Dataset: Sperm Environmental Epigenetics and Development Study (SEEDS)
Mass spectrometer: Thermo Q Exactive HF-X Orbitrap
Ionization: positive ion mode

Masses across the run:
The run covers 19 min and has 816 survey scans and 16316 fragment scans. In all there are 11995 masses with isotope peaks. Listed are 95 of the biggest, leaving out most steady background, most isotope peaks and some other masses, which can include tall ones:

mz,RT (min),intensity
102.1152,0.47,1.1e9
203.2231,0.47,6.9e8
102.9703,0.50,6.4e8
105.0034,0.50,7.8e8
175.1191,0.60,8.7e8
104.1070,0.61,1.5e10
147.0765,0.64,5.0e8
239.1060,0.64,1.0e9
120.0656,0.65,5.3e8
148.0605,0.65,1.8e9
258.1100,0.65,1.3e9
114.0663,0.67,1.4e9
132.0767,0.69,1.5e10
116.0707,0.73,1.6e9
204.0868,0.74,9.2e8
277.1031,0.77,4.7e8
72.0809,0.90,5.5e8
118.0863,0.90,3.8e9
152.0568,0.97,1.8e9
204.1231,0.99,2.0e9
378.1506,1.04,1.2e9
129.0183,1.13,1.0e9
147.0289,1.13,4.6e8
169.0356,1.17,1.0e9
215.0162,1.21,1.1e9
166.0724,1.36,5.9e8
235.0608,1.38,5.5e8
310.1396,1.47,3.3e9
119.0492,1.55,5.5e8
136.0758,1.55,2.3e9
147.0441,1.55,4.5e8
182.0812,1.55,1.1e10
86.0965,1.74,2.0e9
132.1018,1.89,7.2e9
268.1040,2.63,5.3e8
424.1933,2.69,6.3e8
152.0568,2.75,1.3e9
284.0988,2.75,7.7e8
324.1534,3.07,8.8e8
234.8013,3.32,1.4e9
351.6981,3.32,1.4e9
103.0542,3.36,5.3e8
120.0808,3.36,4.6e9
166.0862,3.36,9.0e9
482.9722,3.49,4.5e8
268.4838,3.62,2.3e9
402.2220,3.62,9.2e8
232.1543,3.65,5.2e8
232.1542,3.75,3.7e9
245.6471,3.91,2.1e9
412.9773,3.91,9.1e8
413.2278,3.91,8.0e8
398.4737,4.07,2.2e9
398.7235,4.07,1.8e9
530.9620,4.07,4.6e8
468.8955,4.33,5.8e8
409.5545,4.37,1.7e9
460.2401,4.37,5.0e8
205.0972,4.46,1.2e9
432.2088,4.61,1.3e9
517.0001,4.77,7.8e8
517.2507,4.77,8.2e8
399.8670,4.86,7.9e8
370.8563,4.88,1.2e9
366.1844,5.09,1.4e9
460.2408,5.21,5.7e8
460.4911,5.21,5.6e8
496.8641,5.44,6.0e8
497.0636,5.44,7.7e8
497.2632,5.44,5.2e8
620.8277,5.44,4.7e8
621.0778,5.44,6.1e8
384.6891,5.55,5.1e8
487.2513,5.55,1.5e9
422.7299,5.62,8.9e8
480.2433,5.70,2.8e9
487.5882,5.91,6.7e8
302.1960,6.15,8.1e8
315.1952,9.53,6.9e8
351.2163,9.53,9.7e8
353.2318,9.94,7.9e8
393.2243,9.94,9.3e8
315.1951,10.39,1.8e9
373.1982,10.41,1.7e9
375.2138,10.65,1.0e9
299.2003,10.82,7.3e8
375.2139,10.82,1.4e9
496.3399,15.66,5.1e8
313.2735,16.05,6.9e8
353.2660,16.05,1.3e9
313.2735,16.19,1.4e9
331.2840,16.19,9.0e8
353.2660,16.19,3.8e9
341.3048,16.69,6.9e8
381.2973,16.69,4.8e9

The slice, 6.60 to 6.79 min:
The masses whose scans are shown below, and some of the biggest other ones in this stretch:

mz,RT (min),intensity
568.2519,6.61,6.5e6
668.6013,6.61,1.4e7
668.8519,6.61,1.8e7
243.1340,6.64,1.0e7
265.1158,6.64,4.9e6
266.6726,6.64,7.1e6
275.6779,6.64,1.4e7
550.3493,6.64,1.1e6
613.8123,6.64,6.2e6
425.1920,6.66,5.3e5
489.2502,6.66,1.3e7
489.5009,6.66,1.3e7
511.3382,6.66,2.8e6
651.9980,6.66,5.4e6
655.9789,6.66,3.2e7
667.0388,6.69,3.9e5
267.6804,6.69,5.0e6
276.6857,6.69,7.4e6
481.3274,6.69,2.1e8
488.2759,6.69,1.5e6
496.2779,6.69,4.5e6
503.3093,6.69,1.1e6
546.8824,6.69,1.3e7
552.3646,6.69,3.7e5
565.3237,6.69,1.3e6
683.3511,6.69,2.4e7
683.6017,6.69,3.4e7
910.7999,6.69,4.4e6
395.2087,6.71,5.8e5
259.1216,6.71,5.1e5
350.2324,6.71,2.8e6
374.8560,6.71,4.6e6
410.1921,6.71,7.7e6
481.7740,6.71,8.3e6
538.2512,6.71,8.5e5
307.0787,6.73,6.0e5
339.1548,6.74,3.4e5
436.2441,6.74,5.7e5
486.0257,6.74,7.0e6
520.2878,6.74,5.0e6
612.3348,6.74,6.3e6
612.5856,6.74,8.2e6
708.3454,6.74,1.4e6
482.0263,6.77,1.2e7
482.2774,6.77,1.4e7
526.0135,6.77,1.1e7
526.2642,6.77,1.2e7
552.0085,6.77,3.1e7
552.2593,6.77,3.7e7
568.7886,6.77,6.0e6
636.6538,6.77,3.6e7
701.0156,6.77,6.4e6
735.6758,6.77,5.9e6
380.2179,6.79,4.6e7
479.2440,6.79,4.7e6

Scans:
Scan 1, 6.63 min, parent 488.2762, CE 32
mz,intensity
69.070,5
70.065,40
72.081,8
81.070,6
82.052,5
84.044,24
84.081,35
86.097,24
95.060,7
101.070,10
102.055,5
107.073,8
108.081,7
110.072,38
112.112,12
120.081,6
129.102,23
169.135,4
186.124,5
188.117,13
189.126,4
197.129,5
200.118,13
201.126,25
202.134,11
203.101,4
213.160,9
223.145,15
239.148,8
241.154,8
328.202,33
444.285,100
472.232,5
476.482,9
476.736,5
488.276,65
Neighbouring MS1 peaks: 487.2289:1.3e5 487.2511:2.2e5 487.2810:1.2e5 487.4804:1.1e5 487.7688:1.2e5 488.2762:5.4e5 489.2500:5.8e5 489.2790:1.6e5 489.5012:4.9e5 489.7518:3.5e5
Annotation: Best ion formula, uncertain: C26H38N3O6+. This ion alone may not settle the call. Estimated probability 0.74.
Peak formulas, by exact mass:
69.070: C5H9+
70.065: C4H8N+
72.081: C4H10N+
81.070: C6H9+
84.044: C4H6NO+
84.081: C5H10N+
86.097: C5H12N+
95.060: C5H7N2+
101.070: C4H9N2O+
102.055: C4H8NO2+
108.081: C7H10N+
110.072: C5H8N3+
112.112: C7H14N+
120.081: C8H10N+
129.102: C6H13N2O+
186.124: C8H16N3O2+
188.117: C11H14N3+
197.129: C10H17N2O2+
200.118: C12H14N3+
201.126: C12H15N3+•
202.134: C12H16N3+
213.160: C11H21N2O2+
223.145: C12H19N2O2+
241.154: C12H21N2O3+
328.202: C19H26N3O2+ (C7H12O4 lost)
444.285: C25H38N3O4+ (CO2 lost)
488.276: C26H38N3O6+ (precursor)

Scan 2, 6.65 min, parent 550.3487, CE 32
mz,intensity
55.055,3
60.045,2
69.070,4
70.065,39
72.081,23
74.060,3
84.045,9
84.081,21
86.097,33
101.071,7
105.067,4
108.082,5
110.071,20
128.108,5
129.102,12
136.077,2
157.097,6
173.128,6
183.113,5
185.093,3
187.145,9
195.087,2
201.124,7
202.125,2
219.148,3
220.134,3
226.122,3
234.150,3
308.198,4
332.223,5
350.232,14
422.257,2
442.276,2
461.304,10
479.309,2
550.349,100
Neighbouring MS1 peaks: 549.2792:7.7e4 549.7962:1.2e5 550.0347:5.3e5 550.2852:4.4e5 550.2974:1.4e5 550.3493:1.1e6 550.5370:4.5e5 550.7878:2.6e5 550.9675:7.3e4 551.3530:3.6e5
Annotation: Best ion formula, uncertain: C29H48N3O7+. Estimated probability 0.81. The spectrum may be mixed.
Peak formulas, by exact mass:
55.055: C4H7+
60.045: C2H6NO+
69.070: C5H9+
70.065: C4H8N+
72.081: C4H10N+
74.060: C3H8NO+
84.045: C4H6NO+
84.081: C5H10N+
86.097: C5H12N+
101.071: C4H9N2O+
105.067: C3H9N2O2+
108.082: C7H10N+
110.071: C5H8N3+
128.108: C7H14NO+
129.102: C6H13N2O+
157.097: C7H13N2O2+
173.128: C8H17N2O2+
183.113: C9H15N2O2+
185.093: C8H13N2O3+
187.145: C9H19N2O2+
195.087: C7H15O6+
201.124: C9H17N2O3+
220.134: C13H18NO2+
226.122: C15H16NO+
234.150: C14H20NO2+
332.223: C20H30NO3+
350.232: C20H32NO4+
461.304: C29H39N3O2+•
550.349: C29H48N3O7+ (precursor)

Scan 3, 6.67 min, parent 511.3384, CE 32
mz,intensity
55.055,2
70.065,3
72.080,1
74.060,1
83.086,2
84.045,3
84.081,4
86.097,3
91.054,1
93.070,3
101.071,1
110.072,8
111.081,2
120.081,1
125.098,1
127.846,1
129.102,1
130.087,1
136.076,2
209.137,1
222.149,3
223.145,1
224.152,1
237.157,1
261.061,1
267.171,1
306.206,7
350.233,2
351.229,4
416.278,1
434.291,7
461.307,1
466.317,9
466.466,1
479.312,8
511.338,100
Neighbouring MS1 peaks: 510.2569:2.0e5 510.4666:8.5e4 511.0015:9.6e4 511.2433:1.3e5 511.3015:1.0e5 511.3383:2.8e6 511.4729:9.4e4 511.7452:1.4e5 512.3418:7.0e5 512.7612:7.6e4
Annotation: Losses from the precursor: CH4O to 479.312, CH3NO to 466.317. Low-mass fragments fit 136.076 C8H10NO+, 130.087 C6H12NO2+, 129.102 C6H13N2O+, 120.081 C8H10N+, 110.072 C5H8N3+, 101.071 C4H9N2O+, 93.070 C7H9+, 91.054 C7H7+, 86.097 C5H12N+, 84.081 C5H10N+, 84.045 C4H6NO+, 83.086 C6H11+, 74.060 C3H8NO+, 72.080 C4H10N+, 70.065 C4H8N+, 55.055 C4H7+. Possible markers: 136.076 (tyrosine immonium), 110.072 (histidine immonium), 86.097 (leucine or isoleucine immonium).

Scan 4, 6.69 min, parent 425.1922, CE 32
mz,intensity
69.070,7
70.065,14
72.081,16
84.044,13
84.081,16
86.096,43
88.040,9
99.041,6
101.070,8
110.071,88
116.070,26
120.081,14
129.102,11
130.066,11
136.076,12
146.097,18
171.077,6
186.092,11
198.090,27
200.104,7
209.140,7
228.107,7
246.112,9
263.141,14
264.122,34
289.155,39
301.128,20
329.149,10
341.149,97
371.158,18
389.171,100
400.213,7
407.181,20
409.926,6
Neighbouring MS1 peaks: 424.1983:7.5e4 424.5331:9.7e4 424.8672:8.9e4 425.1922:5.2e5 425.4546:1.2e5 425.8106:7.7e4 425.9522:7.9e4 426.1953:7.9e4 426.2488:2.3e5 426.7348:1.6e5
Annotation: Best ion formula, uncertain: C20H29N2O8+. Estimated probability 0.68.
Peak formulas, by exact mass:
69.070: C5H9+
70.065: C4H8N+
72.081: C4H10N+
84.044: C4H6NO+
84.081: C5H10N+
86.096: C5H12N+
88.040: C3H6NO2+
101.070: C4H9N2O+
116.070: C5H10NO2+
120.081: C8H10N+
129.102: C6H13N2O+
130.066: C9H8N+
136.076: C8H10NO+
146.097: C10H12N+
171.077: C7H11N2O3+
186.092: C12H12NO+
228.107: C7H18NO7+ (C13H11NO lost)
246.112: C14H16NO3+ (C6H13NO5 lost)
264.122: C14H18NO4+ (C6H11NO4 lost)
289.155: C16H21N2O3+ (C4H8O5 lost)
301.128: C14H21O7+ (C6H8N2O lost)
341.149: C19H21N2O4+
371.158: C17H25NO8+•
389.171: C20H25N2O6+ (2 H2O lost)
407.181: C20H27N2O7+ (H2O lost)

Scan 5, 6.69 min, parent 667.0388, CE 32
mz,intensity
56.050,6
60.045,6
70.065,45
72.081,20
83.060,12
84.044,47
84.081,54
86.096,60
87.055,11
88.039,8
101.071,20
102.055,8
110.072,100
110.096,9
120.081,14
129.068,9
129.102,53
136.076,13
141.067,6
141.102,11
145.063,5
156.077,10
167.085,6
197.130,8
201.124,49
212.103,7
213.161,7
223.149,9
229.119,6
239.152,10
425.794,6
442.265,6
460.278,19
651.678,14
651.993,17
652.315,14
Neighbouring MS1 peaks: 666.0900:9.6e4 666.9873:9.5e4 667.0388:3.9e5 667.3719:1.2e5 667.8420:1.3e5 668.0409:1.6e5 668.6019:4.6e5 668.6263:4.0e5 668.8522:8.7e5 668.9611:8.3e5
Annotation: Low-mass fragments fit 156.077 C6H10N3O2+, 136.076 C8H10NO+, 129.102 C6H13N2O+, 120.081 C8H10N+, 110.096 C7H12N+, 110.072 C5H8N3+, 102.055 C4H8NO2+, 101.071 C4H9N2O+, 88.039 C3H6NO2+, 87.055 C3H7N2O+, 86.096 C5H12N+, 84.081 C5H10N+, 84.044 C4H6NO+, 83.060 C4H7N2+, 72.081 C4H10N+, 70.065 C4H8N+, 60.045 C2H6NO+, 56.050 C3H6N+. Possible markers: 110.072 (histidine immonium), 86.096 (leucine or isoleucine immonium), 84.081 (lysine or pipecolate immonium).

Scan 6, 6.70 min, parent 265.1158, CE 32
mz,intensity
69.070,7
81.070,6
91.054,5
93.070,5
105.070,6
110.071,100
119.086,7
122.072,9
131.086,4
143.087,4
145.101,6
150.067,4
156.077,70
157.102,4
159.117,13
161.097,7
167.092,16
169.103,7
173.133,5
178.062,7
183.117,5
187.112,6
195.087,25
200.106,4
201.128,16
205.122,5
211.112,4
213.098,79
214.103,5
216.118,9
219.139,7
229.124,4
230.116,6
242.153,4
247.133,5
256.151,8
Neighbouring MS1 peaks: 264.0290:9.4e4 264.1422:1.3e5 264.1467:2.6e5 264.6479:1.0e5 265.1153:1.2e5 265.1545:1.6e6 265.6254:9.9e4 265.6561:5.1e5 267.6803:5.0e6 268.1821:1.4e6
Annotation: Ion formula C11H18N2NaO4+; adduct and structure open. This ion alone may not settle the call. The spectrum may be mixed.

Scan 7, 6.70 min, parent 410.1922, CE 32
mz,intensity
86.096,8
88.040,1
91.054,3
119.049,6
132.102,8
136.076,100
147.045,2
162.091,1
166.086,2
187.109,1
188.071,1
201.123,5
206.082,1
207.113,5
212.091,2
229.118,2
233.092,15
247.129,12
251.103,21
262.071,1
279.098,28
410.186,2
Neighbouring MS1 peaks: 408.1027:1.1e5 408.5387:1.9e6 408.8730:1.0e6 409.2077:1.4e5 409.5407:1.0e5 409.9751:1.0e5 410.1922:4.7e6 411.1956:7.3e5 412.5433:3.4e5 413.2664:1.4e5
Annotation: Tentatively Tyr-Ile-Asp, CCC(C)C(NC(=O)C(N)Cc1ccc(O)cc1)C(=O)NC(CC(=O)O)C(=O)O or a related isomer (C19H27N3O7, [M+H]+). Estimated probability 0.52.
Peak formulas, by exact mass:
86.096: C5H12N+
119.049: C8H7O+
132.102: C6H14NO2+
136.076: C8H10NO+
201.123: C9H17N2O3+
207.113: C11H15N2O2+
233.092: C12H13N2O3+ (C7H15NO4 lost)
247.129: C10H19N2O5+ (C9H9NO2 lost)
251.103: C12H15N2O4+ (C7H13NO3 lost)
279.098: C13H15N2O5+ (C6H13NO2 lost)

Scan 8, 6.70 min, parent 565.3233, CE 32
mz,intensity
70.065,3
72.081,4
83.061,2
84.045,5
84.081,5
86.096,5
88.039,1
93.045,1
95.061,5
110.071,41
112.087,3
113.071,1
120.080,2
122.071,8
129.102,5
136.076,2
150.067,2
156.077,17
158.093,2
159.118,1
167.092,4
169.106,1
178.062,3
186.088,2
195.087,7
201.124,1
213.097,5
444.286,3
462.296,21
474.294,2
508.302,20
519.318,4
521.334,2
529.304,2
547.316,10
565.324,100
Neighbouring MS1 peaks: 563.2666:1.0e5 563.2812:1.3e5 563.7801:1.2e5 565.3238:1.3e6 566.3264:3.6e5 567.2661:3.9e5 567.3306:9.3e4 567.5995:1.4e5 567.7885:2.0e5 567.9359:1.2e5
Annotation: Tentative formulas, best first: C28H45N4O8+ 0.88. The first would be C28H44N4O8 as [M+H]+. If C28H45N4O8+: fragment formulas: 529.304 C28H41N4O6+, 521.334 C27H45N4O6+, 519.318 C27H43N4O6+, 508.302 C26H42N3O7+, 462.296 C25H40N3O5+, 444.286 C25H38N3O4+, 213.097 C7H17O7+, 158.093 C6H12N3O2+, 156.077 C6H10N3O2+, 150.067 C7H8N3O+, 136.076 C8H10NO+, 129.102 C6H13N2O+, 122.071 C6H8N3+, 112.087 C5H10N3+, 110.071 C5H8N3+, 95.061 C5H7N2+, 86.096 C5H12N+, 84.081 C5H10N+, 84.045 C4H6NO+, 83.061 C4H7N2+, 72.081 C4H10N+, 70.065 C4H8N+.

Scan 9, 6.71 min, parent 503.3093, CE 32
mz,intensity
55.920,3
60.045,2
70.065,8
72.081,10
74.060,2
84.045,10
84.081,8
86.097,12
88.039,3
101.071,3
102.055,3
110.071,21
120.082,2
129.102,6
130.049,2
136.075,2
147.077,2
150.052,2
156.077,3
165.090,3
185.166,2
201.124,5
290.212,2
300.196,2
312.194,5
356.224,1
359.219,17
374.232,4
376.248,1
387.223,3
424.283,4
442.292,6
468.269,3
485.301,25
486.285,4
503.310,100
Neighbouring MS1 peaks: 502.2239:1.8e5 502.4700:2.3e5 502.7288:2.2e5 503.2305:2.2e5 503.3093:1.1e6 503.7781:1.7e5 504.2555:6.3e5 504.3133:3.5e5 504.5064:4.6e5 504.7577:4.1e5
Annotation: Best ion formula, uncertain: C26H44N2NaO6+. This ion alone may not settle the call. Estimated probability 0.82. The spectrum may be mixed.
Peak formulas, by exact mass:
60.045: C2H6NO+
70.065: C4H8N+
72.081: C4H10N+
74.060: C3H8NO+
84.045: C4H6NO+
84.081: C5H10N+
86.097: C5H12N+
88.039: C3H6NO2+
101.071: C4H9N2O+
102.055: C4H8NO2+
120.082: C8H10N+
129.102: C6H13N2O+
130.049: C5H8NO3+
165.090: C8H14NaO2+
185.166: C10H21N2O+
201.124: C9H17N2O3+
290.212: C18H28NO2+
300.196: C19H26NO2+
312.194: C18H27NNaO2+ (C8H17NO4 lost)
359.219: C20H32NaO4+ (C6H12N2O2 lost)
376.248: C22H34NO4+ (C4H10NNaO2 lost)
424.283: C25H39NNaO3+ (CH5NO3 lost)
442.292: C25H41NNaO4+ (CH3NO2 lost)
485.301: C26H42N2NaO5+ (H2O lost)
503.310: C26H44N2NaO6+ (precursor)

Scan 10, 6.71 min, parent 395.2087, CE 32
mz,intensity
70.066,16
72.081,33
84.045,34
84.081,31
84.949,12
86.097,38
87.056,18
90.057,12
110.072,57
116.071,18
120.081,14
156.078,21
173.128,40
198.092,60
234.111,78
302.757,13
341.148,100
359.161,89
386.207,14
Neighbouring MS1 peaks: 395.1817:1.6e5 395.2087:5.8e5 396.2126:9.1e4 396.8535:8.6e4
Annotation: Low-mass fragments fit 173.128 C8H17N2O2+, 120.081 C8H10N+, 116.071 C5H10NO2+, 110.072 C5H8N3+, 86.097 C5H12N+, 84.081 C5H10N+, 72.081 C4H10N+. Possible markers: 110.072 (histidine immonium), 86.097 (leucine or isoleucine immonium), 84.081 (lysine or pipecolate immonium).

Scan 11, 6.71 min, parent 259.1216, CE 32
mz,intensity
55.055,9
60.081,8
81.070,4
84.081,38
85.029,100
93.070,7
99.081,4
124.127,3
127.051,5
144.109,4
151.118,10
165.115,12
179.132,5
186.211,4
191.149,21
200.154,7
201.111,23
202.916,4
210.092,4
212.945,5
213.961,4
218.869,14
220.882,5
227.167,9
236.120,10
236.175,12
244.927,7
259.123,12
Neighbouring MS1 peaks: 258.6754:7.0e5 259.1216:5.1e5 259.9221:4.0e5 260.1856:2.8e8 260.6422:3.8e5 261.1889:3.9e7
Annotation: Low-mass fragments fit 127.051 C5H7N2O2+, 93.070 C7H9+, 85.029 C4H5O2+, 84.081 C5H10N+, 60.081 C3H10N+, 55.055 C4H7+. Possible markers: 85.029 (the acylcarnitine marker), 84.081 (lysine or pipecolate immonium). The spectrum may be mixed.

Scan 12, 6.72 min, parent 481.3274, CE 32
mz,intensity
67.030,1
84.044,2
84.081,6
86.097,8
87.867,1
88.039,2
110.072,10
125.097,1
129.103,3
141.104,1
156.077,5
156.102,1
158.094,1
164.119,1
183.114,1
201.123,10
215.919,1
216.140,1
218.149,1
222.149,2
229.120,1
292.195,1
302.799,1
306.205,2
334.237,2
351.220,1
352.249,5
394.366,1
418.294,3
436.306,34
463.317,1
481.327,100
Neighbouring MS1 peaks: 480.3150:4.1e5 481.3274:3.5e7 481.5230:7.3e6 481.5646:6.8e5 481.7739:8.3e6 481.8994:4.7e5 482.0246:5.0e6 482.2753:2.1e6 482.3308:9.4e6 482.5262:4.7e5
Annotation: Best ion formula, uncertain: C26H45N2O6+. This scan alone may not settle the call. Estimated probability 0.82.
Peak formulas, by exact mass:
84.044: C4H6NO+
84.081: C5H10N+
86.097: C5H12N+
88.039: C3H6NO2+
129.103: C6H13N2O+
201.123: C9H17N2O3+
222.149: C13H20NO2+
334.237: C20H32NO3+ (C6H13NO3 lost)
352.249: C20H34NO4+ (C6H11NO2 lost)
418.294: C25H40NO4+ (CH5NO2 lost)
436.306: C25H42NO5+ (CH3NO lost)
463.317: C26H43N2O5+ (H2O lost)
481.327: C26H45N2O6+ (precursor)

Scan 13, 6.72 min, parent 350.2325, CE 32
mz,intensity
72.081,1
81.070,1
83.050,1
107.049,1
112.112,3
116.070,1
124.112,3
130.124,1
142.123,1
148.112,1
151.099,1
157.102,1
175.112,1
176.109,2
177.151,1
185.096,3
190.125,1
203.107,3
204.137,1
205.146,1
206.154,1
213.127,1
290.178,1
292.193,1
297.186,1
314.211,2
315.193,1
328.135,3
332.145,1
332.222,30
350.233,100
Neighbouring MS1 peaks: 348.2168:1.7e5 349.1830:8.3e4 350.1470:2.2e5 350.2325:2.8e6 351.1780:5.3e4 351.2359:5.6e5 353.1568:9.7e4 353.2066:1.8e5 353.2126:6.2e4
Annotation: Ion formula C20H32NO4+; adduct and structure open. Estimated probability 0.99.
Peak formulas, by exact mass:
112.112: C7H14N+
124.112: C8H14N+
148.112: C10H14N+
185.096: C13H13O+
203.107: C13H15O2+ (C7H17NO2 lost)
314.211: C20H28NO2+ (2 H2O lost)
332.222: C20H30NO3+ (H2O lost)
350.233: C20H32NO4+ (precursor)

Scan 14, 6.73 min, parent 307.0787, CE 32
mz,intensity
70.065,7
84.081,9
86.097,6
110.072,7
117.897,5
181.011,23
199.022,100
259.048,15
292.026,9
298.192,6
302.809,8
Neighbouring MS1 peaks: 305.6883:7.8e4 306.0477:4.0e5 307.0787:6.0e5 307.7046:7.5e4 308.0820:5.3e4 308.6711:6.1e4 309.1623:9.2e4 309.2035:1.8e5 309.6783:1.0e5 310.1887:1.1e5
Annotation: Tentatively P-cresol glucuronide, Cc1ccc(OC2OC(C(=O)O)C(O)C(O)C2O)cc1 or a related isomer (C13H16O7, [M+Na]+). This scan alone may not settle the call. Estimated probability 0.63.
Peak formulas, by exact mass:
181.011: C6H6NaO5+ (C7H10O2 lost)
199.022: C6H8NaO6+ (C7H8O lost)

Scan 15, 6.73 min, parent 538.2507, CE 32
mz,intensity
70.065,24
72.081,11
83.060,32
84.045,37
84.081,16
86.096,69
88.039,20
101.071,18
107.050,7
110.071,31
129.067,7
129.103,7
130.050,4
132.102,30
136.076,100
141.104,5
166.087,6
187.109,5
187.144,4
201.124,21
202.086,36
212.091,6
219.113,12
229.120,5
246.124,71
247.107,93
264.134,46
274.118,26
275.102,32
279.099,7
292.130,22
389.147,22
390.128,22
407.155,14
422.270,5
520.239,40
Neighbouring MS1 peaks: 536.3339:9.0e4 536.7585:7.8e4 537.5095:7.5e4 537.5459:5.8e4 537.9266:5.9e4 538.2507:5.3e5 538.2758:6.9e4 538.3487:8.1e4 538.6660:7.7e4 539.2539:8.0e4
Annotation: Likely formula C24H35N5O9 ([M+H]+, ion C24H36N5O9+). Estimated probability 0.93. Likely class: Polypeptides.
Peak formulas, by exact mass:
70.065: C4H8N+
72.081: C4H10N+
83.060: C4H7N2+
84.045: C4H6NO+
84.081: C5H10N+
86.096: C5H12N+
88.039: C3H6NO2+
101.071: C4H9N2O+
107.050: C7H7O+
110.071: C5H8N3+
129.067: C5H9N2O2+
129.103: C6H13N2O+
130.050: C5H8NO3+
132.102: C6H14NO2+
136.076: C8H10NO+
166.087: C9H12NO2+
187.144: C9H19N2O2+
201.124: C9H17N2O3+
202.086: C12H12NO2+
212.091: C10H14NO4+
219.113: C12H15N2O2+
246.124: C13H16N3O2+
247.107: C13H15N2O3+
264.134: C13H18N3O3+
274.118: C14H16N3O3+
275.102: C14H15N2O4+
279.099: C13H15N2O5+
292.130: C14H18N3O4+
389.147: C18H21N4O6+ (C6H15NO3 lost)
407.155: C18H23N4O7+ (C6H13NO2 lost)
520.239: C24H34N5O8+ (H2O lost)
Candidates for C24H35N5O9 [M+H]+, with the chance of each:
CC(C)C(NC(=O)C(CCC(=O)O)NC(=O)C(Cc1ccc(O)cc1)NC(=O)C(N)CCC(N)=O)C(=O)O (in silico) 0.21
none of these 0.79

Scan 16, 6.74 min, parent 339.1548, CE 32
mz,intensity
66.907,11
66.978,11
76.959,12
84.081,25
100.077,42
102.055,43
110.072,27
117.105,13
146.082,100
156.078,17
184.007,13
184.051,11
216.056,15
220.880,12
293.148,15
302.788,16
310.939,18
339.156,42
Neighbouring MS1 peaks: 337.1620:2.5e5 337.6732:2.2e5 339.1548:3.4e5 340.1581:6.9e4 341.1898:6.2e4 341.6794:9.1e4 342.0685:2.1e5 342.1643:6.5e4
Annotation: Best ion formula, uncertain: C16H23N2O6+. Estimated probability 0.84.
Peak formulas, by exact mass:
84.081: C5H10N+
100.077: C5H10NO+
102.055: C4H8NO2+
146.082: C6H12NO3+ (C10H11NO3 lost)
339.156: C16H23N2O6+ (precursor)
Candidates for C16H22N2O6 [M+H]+, with the chance of each:
CC(=O)Nc1ccc(OCC(O)CNC(C)C(=O)O)c(C(C)=O)c1 (in silico) 0.13
none of these 0.87

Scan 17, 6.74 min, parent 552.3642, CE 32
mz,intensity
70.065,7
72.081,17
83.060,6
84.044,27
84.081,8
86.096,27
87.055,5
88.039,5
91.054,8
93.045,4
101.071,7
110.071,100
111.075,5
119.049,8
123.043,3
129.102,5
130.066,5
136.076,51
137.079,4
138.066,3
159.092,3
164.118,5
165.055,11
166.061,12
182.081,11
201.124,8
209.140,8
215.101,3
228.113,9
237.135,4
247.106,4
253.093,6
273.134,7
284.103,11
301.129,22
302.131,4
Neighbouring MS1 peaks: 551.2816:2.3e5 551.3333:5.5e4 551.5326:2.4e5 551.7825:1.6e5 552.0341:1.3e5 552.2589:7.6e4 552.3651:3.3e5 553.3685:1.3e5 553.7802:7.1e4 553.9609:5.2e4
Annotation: Tentative formulas, best first: C29H50N3O7+ 0.75. The first would be C29H49N3O7 as [M+H]+. If C29H50N3O7+: peaks explained: 301.129 C14H21O7+, 284.103 C15H14N3O3+, 273.134 C13H21O6+, 228.113 C13H14N3O+, 201.124 C9H17N2O3+, 182.081 C9H12NO3+, 166.061 C7H8N3O2+, 165.055 C9H9O3+, 164.118 C9H14N3+, 136.076 C8H10NO+, 130.066 C9H8N+, 129.102 C6H13N2O+, 119.049 C8H7O+, 110.071 C5H8N3+, 101.071 C4H9N2O+, 93.045 C5H5N2+, 91.054 C7H7+, 88.039 C3H6NO2+, 87.055 C3H7N2O+, 86.096 C5H12N+, 84.081 C5H10N+, 84.044 C4H6NO+, 83.060 C4H7N2+, 72.081 C4H10N+, 70.065 C4H8N+. The spectrum may be mixed.

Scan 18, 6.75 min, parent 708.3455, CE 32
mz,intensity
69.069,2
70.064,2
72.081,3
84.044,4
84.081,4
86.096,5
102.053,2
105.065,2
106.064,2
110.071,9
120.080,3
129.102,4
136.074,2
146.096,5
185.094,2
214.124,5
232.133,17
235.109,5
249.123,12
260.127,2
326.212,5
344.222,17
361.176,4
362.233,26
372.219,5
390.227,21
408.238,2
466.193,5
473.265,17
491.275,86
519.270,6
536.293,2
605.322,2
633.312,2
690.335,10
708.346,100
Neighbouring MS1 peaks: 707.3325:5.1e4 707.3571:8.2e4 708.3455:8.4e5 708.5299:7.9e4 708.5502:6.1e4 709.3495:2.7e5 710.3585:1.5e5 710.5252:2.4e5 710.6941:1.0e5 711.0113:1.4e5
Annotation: Tentative formulas, best first: C33H50N5O12+ 0.11. Losses from the precursor: H2O to 690.335. Low-mass fragments fit 146.096 C10H12N+, 110.071 C5H8N3+, 86.096 C5H12N+.

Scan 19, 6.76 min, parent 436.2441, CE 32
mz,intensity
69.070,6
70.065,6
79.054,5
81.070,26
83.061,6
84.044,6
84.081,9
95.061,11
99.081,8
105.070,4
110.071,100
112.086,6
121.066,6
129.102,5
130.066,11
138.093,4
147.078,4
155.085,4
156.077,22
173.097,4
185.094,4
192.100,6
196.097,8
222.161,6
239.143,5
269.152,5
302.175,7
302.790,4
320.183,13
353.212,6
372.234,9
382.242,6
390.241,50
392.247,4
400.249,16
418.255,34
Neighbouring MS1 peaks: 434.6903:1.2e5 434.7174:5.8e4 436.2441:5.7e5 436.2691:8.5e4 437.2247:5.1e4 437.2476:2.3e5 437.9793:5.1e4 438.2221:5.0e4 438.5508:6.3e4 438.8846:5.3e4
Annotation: Likely formula C22H33N3O6 ([M+H]+, ion C22H34N3O6+). This scan alone may not settle the call. Estimated probability 0.81.
Peak formulas, by exact mass:
69.070: C5H9+
70.065: C4H8N+
79.054: C6H7+
81.070: C6H9+
83.061: C4H7N2+
84.044: C4H6NO+
84.081: C5H10N+
95.061: C5H7N2+
99.081: C6H11O+
110.071: C5H8N3+
112.086: C5H10N3+
121.066: C8H9O+
129.102: C6H13N2O+
130.066: C9H8N+
147.078: C5H11N2O3+
156.077: C6H10N3O2+
196.097: C10H14NO3+
222.161: C12H20N3O+
239.143: C17H19O+ (C5H15N3O5 lost)
302.175: C18H24NO3+ (C4H10N2O3 lost)
390.241: C21H32N3O4+ (CH2O2 lost)

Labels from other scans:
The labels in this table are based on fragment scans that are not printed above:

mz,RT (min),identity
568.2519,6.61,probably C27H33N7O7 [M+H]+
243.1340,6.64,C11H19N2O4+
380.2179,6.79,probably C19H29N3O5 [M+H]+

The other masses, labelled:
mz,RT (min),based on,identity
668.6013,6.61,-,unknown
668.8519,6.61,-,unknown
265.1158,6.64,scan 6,probably C11H18N2NaO4+ (the spectrum may be mixed)
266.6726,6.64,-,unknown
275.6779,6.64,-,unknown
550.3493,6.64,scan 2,tentatively C29H48N3O7+ (the spectrum may be mixed)
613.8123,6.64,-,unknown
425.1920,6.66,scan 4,tentatively C20H29N2O8+
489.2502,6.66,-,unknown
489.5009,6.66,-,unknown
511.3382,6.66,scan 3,unknown
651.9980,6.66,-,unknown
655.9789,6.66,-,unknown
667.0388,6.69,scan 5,unknown
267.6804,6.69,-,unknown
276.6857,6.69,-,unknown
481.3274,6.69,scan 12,tentatively C26H45N2O6+
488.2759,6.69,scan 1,tentatively C26H38N3O6+
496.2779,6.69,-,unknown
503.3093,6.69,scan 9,tentatively C26H44N2NaO6+ (the spectrum may be mixed)
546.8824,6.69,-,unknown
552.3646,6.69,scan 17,unknown
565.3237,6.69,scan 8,unknown
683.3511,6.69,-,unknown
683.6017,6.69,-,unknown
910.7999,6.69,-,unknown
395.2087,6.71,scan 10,unknown
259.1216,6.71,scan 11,unknown
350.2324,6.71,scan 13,C20H32NO4+
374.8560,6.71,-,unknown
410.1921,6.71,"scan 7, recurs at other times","tentatively Tyr-Ile-Asp or an isomer, C19H27N3O7 [M+H]+ (perhaps background, or a peak's tail)"
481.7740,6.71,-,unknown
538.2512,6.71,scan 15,probably C24H35N5O9 [M+H]+
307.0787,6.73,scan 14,"tentatively P-cresol glucuronide or an isomer, C13H16O7 [M+Na]+"
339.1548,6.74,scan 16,tentatively C16H23N2O6+
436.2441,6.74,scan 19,probably C22H33N3O6 [M+H]+
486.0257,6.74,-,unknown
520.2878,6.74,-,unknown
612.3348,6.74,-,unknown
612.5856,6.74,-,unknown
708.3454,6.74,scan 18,unknown
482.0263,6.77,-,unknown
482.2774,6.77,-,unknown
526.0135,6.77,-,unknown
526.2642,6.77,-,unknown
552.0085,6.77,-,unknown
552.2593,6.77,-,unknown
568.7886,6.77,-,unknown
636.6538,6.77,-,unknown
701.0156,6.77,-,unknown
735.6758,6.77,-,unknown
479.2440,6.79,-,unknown